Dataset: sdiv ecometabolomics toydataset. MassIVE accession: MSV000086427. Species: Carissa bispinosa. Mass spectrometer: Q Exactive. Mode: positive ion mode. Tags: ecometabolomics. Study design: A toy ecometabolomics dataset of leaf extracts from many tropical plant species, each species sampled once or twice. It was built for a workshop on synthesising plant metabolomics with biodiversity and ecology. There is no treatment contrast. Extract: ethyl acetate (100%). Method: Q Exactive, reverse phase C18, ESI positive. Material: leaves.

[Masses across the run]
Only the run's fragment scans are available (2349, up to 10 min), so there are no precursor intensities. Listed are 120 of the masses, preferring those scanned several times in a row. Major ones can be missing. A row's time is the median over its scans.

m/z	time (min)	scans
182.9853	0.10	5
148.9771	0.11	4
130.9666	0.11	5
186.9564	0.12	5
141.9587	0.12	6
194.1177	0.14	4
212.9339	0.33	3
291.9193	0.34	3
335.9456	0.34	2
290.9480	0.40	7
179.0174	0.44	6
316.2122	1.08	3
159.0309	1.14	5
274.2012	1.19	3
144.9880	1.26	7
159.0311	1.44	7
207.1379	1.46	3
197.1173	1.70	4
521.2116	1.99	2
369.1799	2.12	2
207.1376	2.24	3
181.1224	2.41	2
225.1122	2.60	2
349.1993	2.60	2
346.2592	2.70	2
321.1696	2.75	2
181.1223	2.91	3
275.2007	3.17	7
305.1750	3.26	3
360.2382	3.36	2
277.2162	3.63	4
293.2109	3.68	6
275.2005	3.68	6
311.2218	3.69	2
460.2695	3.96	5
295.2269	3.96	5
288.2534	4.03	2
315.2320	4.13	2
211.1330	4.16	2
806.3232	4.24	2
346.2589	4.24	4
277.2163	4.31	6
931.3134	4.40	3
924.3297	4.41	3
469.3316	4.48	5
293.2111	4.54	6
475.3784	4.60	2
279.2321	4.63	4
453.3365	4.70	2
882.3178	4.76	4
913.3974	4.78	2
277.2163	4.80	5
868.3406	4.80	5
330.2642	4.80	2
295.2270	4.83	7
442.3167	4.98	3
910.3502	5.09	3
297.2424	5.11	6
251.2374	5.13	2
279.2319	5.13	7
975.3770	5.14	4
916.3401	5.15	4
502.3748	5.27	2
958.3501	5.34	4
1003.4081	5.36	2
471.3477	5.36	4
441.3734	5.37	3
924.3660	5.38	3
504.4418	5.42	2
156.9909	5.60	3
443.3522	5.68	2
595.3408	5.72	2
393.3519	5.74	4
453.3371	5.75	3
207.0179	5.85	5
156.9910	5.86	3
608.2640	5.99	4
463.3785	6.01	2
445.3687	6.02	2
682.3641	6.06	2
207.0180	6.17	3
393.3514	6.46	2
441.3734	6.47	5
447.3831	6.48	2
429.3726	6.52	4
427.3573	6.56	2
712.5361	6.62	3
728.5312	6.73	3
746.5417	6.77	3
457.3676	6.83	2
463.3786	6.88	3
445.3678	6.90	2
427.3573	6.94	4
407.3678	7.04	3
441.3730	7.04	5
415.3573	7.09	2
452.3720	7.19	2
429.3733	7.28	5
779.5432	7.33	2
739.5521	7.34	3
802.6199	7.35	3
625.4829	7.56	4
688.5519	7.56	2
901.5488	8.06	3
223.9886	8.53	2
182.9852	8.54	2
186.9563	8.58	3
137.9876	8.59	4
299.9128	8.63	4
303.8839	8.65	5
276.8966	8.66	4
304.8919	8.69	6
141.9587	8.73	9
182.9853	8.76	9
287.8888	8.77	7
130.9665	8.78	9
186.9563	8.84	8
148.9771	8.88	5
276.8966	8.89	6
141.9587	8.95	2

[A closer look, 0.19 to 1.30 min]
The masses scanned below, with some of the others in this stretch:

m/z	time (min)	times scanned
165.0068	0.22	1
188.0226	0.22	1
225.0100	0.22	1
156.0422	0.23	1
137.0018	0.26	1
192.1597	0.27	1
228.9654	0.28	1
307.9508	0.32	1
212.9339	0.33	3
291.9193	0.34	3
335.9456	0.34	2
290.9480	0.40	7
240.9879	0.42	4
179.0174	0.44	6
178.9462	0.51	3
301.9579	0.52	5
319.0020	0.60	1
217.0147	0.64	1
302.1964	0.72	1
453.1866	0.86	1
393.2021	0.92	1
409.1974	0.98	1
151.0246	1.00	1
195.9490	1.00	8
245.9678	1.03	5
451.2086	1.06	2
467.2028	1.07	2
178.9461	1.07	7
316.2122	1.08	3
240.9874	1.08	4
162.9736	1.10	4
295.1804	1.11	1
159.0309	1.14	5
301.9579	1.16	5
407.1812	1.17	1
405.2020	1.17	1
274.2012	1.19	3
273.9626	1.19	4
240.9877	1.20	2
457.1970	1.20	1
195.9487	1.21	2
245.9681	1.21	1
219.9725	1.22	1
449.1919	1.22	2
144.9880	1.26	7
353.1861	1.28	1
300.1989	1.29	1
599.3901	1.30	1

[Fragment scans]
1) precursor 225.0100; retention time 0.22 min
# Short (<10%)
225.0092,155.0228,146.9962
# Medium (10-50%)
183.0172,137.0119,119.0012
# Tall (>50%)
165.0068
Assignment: Ion formula probably C7H10KN2O2S+. Confidence 0.85.
Annotated peaks: m/z 119.0012 C4H4KN2+ | m/z 137.0119 C4H6KN2O+ loss of C3H4OS | m/z 146.9962 C5H4KN2O+ loss of C2H6OS | m/z 155.0228 C4H8KN2O2+ loss of C3H2S | m/z 165.0068 C5H6KN2O2+ loss of C2H4S | m/z 225.0092 C7H10KN2O2S+ (precursor)

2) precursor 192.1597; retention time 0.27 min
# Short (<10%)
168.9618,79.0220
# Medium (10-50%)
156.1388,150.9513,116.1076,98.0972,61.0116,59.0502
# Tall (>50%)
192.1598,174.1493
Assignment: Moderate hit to Triisopropanolamine, CC(O)CN(CC(C)O)CC(C)O; C9H21NO3 as [M+H]+. The formula is firmer than the structure.
Annotated peaks: m/z 59.0502 C3H7O+ | m/z 98.0972 C6H12N+ | m/z 116.1076 C6H14NO+ loss of C3H8O2 | m/z 156.1388 C9H18NO+ loss of 2 H2O | m/z 174.1493 C9H20NO2+ loss of H2O | m/z 192.1598 C9H22NO3+ (precursor)

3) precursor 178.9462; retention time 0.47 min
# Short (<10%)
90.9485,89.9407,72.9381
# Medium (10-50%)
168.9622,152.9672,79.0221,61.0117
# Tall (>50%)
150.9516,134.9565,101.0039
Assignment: Reads as iron adduct ion (FeC3H7O3S+). Confidence 0.95.

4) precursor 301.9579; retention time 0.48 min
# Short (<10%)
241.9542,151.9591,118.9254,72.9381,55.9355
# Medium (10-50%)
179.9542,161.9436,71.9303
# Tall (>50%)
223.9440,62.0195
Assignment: Likely inorganic or metal-containing ion. Confidence 0.80.

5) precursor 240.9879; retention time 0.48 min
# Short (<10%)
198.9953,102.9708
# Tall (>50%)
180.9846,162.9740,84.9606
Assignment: Likely inorganic or metal-containing ion. Confidence 0.80.

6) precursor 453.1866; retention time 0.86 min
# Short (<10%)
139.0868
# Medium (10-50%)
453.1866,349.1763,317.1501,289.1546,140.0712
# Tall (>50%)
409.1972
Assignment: Candidate ion formulas, none certain: C21H29N2O9+ 0.55. The first would be C21H28N2O9 as [M+H]+. Under C21H29N2O9+: fragment formulas: 409.1972 C20H29N2O7+, 349.1763 C18H25N2O5+, 317.1501 C17H21N2O4+, 289.1546 C16H21N2O3+, 140.0712 C7H10NO2+, 139.0868 C7H11N2O+. Mass differences fit CO2 to 409.1972.

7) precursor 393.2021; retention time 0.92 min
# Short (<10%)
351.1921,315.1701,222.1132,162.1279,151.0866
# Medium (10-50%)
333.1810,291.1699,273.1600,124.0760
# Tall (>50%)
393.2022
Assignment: Likely formula C20H28N2O6 ([M+H]+, ion C20H29N2O6+). Confidence 0.90.
Annotated peaks: m/z 124.0760 C7H10NO+ | m/z 151.0866 C8H11N2O+ | m/z 162.1279 C11H16N+ | m/z 222.1132 C12H16NO3+ | m/z 273.1600 C16H21N2O2+ | m/z 315.1701 C18H23N2O3+ loss of C2H6O3 | m/z 333.1810 C18H25N2O4+ loss of C2H4O2 | m/z 351.1921 C18H27N2O5+ loss of C2H2O | m/z 393.2022 C20H29N2O6+ (precursor)

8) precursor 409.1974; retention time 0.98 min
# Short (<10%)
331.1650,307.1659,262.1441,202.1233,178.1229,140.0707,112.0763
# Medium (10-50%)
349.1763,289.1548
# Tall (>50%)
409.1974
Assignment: Likely formula C20H28N2O7 ([M+H]+, ion C20H29N2O7+). Confidence 0.82.
Annotated peaks: m/z 112.0763 C6H10NO+ | m/z 140.0707 C7H10NO2+ | m/z 178.1229 C11H16NO+ | m/z 202.1233 C13H16NO+ | m/z 262.1441 C15H20NO3+ | m/z 289.1548 C16H21N2O3+ | m/z 307.1659 C16H23N2O4+ | m/z 331.1650 C18H23N2O4+ loss of C2H6O3 | m/z 349.1763 C18H25N2O5+ loss of C2H4O2 | m/z 409.1974 C20H29N2O7+ (precursor)

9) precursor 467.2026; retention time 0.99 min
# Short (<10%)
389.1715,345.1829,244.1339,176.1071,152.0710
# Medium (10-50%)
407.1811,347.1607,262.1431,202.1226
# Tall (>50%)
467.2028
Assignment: Candidate ion formulas, none certain: C22H31N2O9+ 0.80. The first would be C22H30N2O9 as [M+H]+. Under C22H31N2O9+: peaks explained: 407.1811 C20H27N2O7+, 389.1715 C20H25N2O6+, 347.1607 C18H23N2O5+, 345.1829 C19H25N2O4+, 244.1339 C15H18NO2+, 202.1226 C13H16NO+, 176.1071 C11H14NO+, 152.0710 C8H10NO2+.

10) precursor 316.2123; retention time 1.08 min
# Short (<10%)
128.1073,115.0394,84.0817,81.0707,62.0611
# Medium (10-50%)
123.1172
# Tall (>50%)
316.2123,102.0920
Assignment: Likely formula C16H29NO5 ([M+H]+, ion C16H30NO5+). Confidence 0.91.
Annotated peaks: m/z 62.0611 C2H8NO+ | m/z 81.0707 C6H9+ | m/z 84.0817 C5H10N+ | m/z 102.0920 C5H12NO+ | m/z 115.0394 C5H7O3+ | m/z 123.1172 C9H15+ | m/z 128.1073 C7H14NO+ | m/z 316.2123 C16H30NO5+ (precursor)
Candidates for C16H29NO5 [M+H]+, with the chance of each: COC(=O)CCC(=O)OCCN1C(C)(C)CC(O)CC1(C)C: 11% | CC1(C)CC(OC(=O)CCCC(=O)O)CC(C)(C)N1CCO (in silico): 3% | COC(=O)CCC(=O)OC1CC(C)(C)N(CCO)C(C)(C)C1 (in silico): 3% | not listed: 83%

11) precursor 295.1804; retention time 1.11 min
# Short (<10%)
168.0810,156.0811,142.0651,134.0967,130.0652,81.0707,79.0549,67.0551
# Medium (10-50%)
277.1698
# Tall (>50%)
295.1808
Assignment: cinchonine, C19H22N2O, [M+H]+, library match (level 2). SMILES C=CC1CN2CCC1CC2C(O)c1ccnc2ccccc12.
Annotated peaks: m/z 79.0549 C6H7+ | m/z 81.0707 C6H9+ | m/z 130.0652 C9H8N+ | m/z 134.0967 C9H12N+ | m/z 156.0811 C11H10N+ | m/z 168.0810 C12H10N+ | m/z 277.1698 C19H21N2+ loss of H2O | m/z 295.1808 C19H23N2O+ (precursor)

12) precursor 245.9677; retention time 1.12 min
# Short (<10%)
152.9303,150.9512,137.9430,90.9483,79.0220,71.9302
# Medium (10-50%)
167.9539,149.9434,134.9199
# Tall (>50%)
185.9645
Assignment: Likely inorganic or metal-containing ion. Confidence 0.80.

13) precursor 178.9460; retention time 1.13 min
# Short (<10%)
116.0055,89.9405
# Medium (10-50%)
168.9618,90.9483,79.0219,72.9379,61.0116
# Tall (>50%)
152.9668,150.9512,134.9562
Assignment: Likely inorganic or metal-containing ion. Confidence 0.80.

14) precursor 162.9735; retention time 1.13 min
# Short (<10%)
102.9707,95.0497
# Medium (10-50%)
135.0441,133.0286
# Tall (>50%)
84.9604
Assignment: Reads as calcium adduct ion (CaC3H7O3S+). Confidence 0.60.

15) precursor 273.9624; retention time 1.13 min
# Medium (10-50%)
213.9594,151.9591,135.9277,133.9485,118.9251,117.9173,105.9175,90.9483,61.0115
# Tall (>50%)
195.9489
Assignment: Likely inorganic or metal-containing ion. Confidence 0.80.

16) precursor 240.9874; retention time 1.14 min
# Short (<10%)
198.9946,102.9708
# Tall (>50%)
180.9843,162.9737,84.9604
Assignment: Likely inorganic or metal-containing ion. Confidence 0.80.

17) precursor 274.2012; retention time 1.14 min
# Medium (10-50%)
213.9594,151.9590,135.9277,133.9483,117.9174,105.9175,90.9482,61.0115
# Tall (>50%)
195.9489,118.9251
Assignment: Likely inorganic or metal-containing ion. Confidence 0.80.

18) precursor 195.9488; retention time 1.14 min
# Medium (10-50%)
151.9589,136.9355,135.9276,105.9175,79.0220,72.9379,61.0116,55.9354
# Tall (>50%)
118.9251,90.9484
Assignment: Likely inorganic or metal-containing ion. Confidence 0.80.

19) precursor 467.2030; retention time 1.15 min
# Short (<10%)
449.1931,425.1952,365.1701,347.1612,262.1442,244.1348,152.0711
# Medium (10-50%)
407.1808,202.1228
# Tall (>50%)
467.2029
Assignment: Mass differences fit H2O to 449.1931, C2H2O to 425.1952. Small ions: 152.0711 C8H10NO2+.

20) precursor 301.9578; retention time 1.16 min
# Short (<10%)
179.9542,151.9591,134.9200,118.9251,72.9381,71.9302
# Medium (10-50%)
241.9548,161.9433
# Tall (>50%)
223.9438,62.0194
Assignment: Likely inorganic or metal-containing ion. Confidence 0.80.

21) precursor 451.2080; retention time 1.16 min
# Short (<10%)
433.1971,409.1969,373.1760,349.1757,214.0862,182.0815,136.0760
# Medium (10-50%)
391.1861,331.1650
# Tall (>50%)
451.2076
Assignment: Formula C22H30N2O8 ([M+H]+), rings plus double bonds: 9. No structure assigned.
Annotated peaks: m/z 136.0760 C8H10NO+ | m/z 182.0815 C9H12NO3+ | m/z 214.0862 C13H12NO2+ | m/z 331.1650 C18H23N2O4+ | m/z 349.1757 C18H25N2O5+ | m/z 373.1760 C20H25N2O5+ loss of C2H6O3 | m/z 391.1861 C20H27N2O6+ loss of C2H4O2 | m/z 409.1969 C20H29N2O7+ loss of C2H2O | m/z 433.1971 C22H29N2O7+ loss of H2O | m/z 451.2076 C22H31N2O8+ (precursor)

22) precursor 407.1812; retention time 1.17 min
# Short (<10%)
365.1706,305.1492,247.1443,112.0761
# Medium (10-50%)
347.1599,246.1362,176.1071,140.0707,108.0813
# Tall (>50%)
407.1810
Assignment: Ion formula probably C20H27N2O7+. Confidence 0.55.
Annotated peaks: m/z 108.0813 C7H10N+ | m/z 112.0761 C6H10NO+ | m/z 140.0707 C7H10NO2+ | m/z 176.1071 C11H14NO+ | m/z 246.1362 C14H18N2O2+• | m/z 247.1443 C14H19N2O2+ | m/z 347.1599 C18H23N2O5+ loss of C2H4O2 | m/z 365.1706 C18H25N2O6+ loss of C2H2O | m/z 407.1810 C20H27N2O7+ (precursor)

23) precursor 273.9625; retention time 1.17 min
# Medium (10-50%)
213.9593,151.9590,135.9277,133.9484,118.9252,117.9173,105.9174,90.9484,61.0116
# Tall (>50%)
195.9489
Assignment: Likely inorganic or metal-containing ion. Confidence 0.80.

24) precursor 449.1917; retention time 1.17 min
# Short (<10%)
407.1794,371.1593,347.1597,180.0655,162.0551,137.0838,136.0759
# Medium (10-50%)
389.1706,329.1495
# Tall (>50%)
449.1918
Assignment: Ion formula probably C22H29N2O8+. Confidence 0.58.
Annotated peaks: m/z 136.0759 C8H10NO+ | m/z 162.0551 C9H8NO2+ | m/z 180.0655 C9H10NO3+ | m/z 329.1495 C18H21N2O4+ | m/z 347.1597 C15H25NO8+• | m/z 389.1706 C20H25N2O6+ loss of C2H4O2 | m/z 449.1918 C22H29N2O8+ (precursor)
Candidates for C22H28N2O8 [M+H]+, with the chance of each: COC(=O)C1CC(OC(C)=O)C(=O)C2C1(C)CCC1C(=O)OC(c3nc(C)no3)CC12C: 39% | not listed: 61%

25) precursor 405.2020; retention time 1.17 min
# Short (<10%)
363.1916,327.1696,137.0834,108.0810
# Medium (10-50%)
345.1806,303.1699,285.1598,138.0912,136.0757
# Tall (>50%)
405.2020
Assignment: Ion formula probably C21H29N2O6+. Another ion of the same compound would help confirm this. Confidence 0.81.
Annotated peaks: m/z 108.0810 C7H10N+ | m/z 136.0757 C8H10NO+ | m/z 137.0834 C8H11NO+• | m/z 138.0912 C8H12NO+ | m/z 285.1598 C17H21N2O2+ | m/z 345.1806 C19H25N2O4+ loss of C2H4O2 | m/z 363.1916 C19H27N2O5+ loss of C2H2O | m/z 405.2020 C21H29N2O6+ (precursor)

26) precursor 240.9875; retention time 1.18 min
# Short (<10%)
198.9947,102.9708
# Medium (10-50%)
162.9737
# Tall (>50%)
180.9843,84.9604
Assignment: Likely inorganic or metal-containing ion. Confidence 0.80.

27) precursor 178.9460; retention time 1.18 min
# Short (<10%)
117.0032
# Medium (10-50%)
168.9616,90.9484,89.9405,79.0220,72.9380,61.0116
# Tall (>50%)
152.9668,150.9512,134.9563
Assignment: Likely inorganic or metal-containing ion. Confidence 0.80.

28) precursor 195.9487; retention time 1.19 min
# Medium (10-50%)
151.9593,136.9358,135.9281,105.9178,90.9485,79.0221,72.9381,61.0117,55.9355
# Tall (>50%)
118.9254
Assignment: Likely inorganic or metal-containing ion. Confidence 0.80.

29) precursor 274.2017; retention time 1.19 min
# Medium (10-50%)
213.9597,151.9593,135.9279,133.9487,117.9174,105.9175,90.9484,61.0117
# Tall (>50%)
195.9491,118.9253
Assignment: Likely inorganic or metal-containing ion. Confidence 0.80.

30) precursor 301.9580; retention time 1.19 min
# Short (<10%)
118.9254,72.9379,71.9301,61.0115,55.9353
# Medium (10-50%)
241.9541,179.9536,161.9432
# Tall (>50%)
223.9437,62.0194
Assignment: Likely inorganic or metal-containing ion. Confidence 0.80.

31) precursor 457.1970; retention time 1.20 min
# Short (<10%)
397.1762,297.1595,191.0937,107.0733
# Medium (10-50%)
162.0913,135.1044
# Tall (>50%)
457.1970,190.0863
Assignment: Likely formula C24H28N2O7 ([M+H]+, ion C24H29N2O7+). Confidence 0.82.
Annotated peaks: m/z 135.1044 C9H13N+• | m/z 162.0913 C10H12NO+ | m/z 190.0863 C11H12NO2+ | m/z 297.1595 C18H21N2O2+ | m/z 397.1762 C22H25N2O5+ loss of C2H4O2 | m/z 457.1970 C24H29N2O7+ (precursor)

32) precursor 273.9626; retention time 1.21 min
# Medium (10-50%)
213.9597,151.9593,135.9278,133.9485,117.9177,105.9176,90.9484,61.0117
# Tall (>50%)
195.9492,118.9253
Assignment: Likely inorganic or metal-containing ion. Confidence 0.80.

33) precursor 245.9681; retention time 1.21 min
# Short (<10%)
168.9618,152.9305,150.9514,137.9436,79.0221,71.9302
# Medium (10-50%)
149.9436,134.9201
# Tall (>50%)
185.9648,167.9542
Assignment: Likely inorganic or metal-containing ion. Confidence 0.80.

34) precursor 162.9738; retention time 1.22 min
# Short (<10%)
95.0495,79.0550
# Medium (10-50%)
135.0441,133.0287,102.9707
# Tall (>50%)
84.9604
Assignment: Reads as calcium adduct ion (CaC3H7O3S+). Confidence 0.60.

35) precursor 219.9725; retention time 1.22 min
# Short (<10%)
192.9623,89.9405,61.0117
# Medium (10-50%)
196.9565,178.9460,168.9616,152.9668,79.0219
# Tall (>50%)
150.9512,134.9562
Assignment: Likely inorganic or metal-containing ion. Confidence 0.80.

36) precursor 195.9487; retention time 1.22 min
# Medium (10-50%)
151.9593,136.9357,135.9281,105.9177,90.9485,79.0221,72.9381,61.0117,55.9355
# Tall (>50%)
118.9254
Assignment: Likely inorganic or metal-containing ion. Confidence 0.80.

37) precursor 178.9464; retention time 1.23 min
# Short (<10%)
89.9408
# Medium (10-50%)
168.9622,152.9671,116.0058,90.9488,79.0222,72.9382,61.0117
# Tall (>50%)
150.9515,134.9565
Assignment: Likely inorganic or metal-containing ion. Confidence 0.80.

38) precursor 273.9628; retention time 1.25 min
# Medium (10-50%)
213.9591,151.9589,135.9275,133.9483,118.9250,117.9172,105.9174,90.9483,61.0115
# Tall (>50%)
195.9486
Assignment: Likely inorganic or metal-containing ion. Confidence 0.80.

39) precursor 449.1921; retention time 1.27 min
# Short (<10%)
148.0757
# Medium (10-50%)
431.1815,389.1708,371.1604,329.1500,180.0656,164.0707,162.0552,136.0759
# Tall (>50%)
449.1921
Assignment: Ion formula probably C22H29N2O8+. Another ion of the same compound would help confirm this. Confidence 0.84.
Annotated peaks: m/z 136.0759 C8H10NO+ | m/z 148.0757 C9H10NO+ | m/z 162.0552 C9H8NO2+ | m/z 164.0707 C9H10NO2+ | m/z 180.0656 C9H10NO3+ | m/z 329.1500 C18H21N2O4+ | m/z 371.1604 C20H23N2O5+ loss of C2H6O3 | m/z 389.1708 C20H25N2O6+ loss of C2H4O2 | m/z 431.1815 C22H27N2O7+ loss of H2O | m/z 449.1921 C22H29N2O8+ (precursor)

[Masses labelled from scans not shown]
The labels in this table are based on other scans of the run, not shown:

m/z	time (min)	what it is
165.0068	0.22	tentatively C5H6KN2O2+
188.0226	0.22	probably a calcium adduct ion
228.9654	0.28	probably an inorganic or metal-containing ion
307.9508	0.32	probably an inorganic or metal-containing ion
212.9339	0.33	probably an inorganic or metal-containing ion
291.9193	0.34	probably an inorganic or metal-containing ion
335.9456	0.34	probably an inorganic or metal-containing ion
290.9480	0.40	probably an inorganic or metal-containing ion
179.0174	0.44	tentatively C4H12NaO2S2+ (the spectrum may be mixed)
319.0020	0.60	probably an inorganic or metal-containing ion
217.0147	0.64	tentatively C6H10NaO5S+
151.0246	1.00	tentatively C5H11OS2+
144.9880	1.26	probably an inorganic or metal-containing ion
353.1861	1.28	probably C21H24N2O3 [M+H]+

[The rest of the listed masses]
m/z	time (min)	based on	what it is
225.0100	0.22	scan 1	tentatively C7H10KN2O2S+
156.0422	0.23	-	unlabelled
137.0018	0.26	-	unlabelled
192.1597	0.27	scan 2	tentatively Triisopropanolamine or an isomer, C9H21NO3 [M+H]+, usually a lab contaminant
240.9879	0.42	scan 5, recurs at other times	probably an inorganic or metal-containing ion (perhaps background, or a peak's tail)
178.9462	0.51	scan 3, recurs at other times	probably an iron adduct ion (perhaps background, or a peak's tail)
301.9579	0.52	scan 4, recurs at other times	probably an inorganic or metal-containing ion (perhaps background, or a peak's tail)
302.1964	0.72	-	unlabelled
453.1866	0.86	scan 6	unlabelled
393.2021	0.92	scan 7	probably C20H28N2O6 [M+H]+
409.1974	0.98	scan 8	probably C20H28N2O7 [M+H]+
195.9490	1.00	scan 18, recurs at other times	probably an inorganic or metal-containing ion (perhaps background, or a peak's tail)
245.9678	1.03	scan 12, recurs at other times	probably an inorganic or metal-containing ion (perhaps background, or a peak's tail)
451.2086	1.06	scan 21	probably C22H30N2O8 [M+H]+
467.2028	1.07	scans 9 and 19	unlabelled
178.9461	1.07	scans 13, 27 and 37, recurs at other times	probably an inorganic or metal-containing ion (perhaps background, or a peak's tail)
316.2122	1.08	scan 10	probably C16H29NO5 [M+H]+
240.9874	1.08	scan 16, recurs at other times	probably an inorganic or metal-containing ion (perhaps background, or a peak's tail)
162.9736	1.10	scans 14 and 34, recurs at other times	probably a calcium adduct ion (perhaps background, or a peak's tail)
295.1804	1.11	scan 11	putatively cinchonine, C19H22N2O [M+H]+
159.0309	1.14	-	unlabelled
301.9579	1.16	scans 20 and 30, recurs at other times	probably an inorganic or metal-containing ion (perhaps background, or a peak's tail)
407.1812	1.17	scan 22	tentatively C20H27N2O7+
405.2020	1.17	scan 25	tentatively C21H29N2O6+
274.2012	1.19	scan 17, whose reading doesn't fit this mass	unlabelled
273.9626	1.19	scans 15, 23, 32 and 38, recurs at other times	probably an inorganic or metal-containing ion (perhaps background, or a peak's tail)
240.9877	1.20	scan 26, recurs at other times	probably an inorganic or metal-containing ion (perhaps background, or a peak's tail)
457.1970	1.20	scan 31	probably C24H28N2O7 [M+H]+
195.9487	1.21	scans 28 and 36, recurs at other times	probably an inorganic or metal-containing ion (perhaps background, or a peak's tail)
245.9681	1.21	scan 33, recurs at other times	probably an inorganic or metal-containing ion (perhaps background, or a peak's tail)
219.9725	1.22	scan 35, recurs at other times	probably an inorganic or metal-containing ion (perhaps background, or a peak's tail)
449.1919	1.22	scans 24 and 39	tentatively C22H29N2O8+
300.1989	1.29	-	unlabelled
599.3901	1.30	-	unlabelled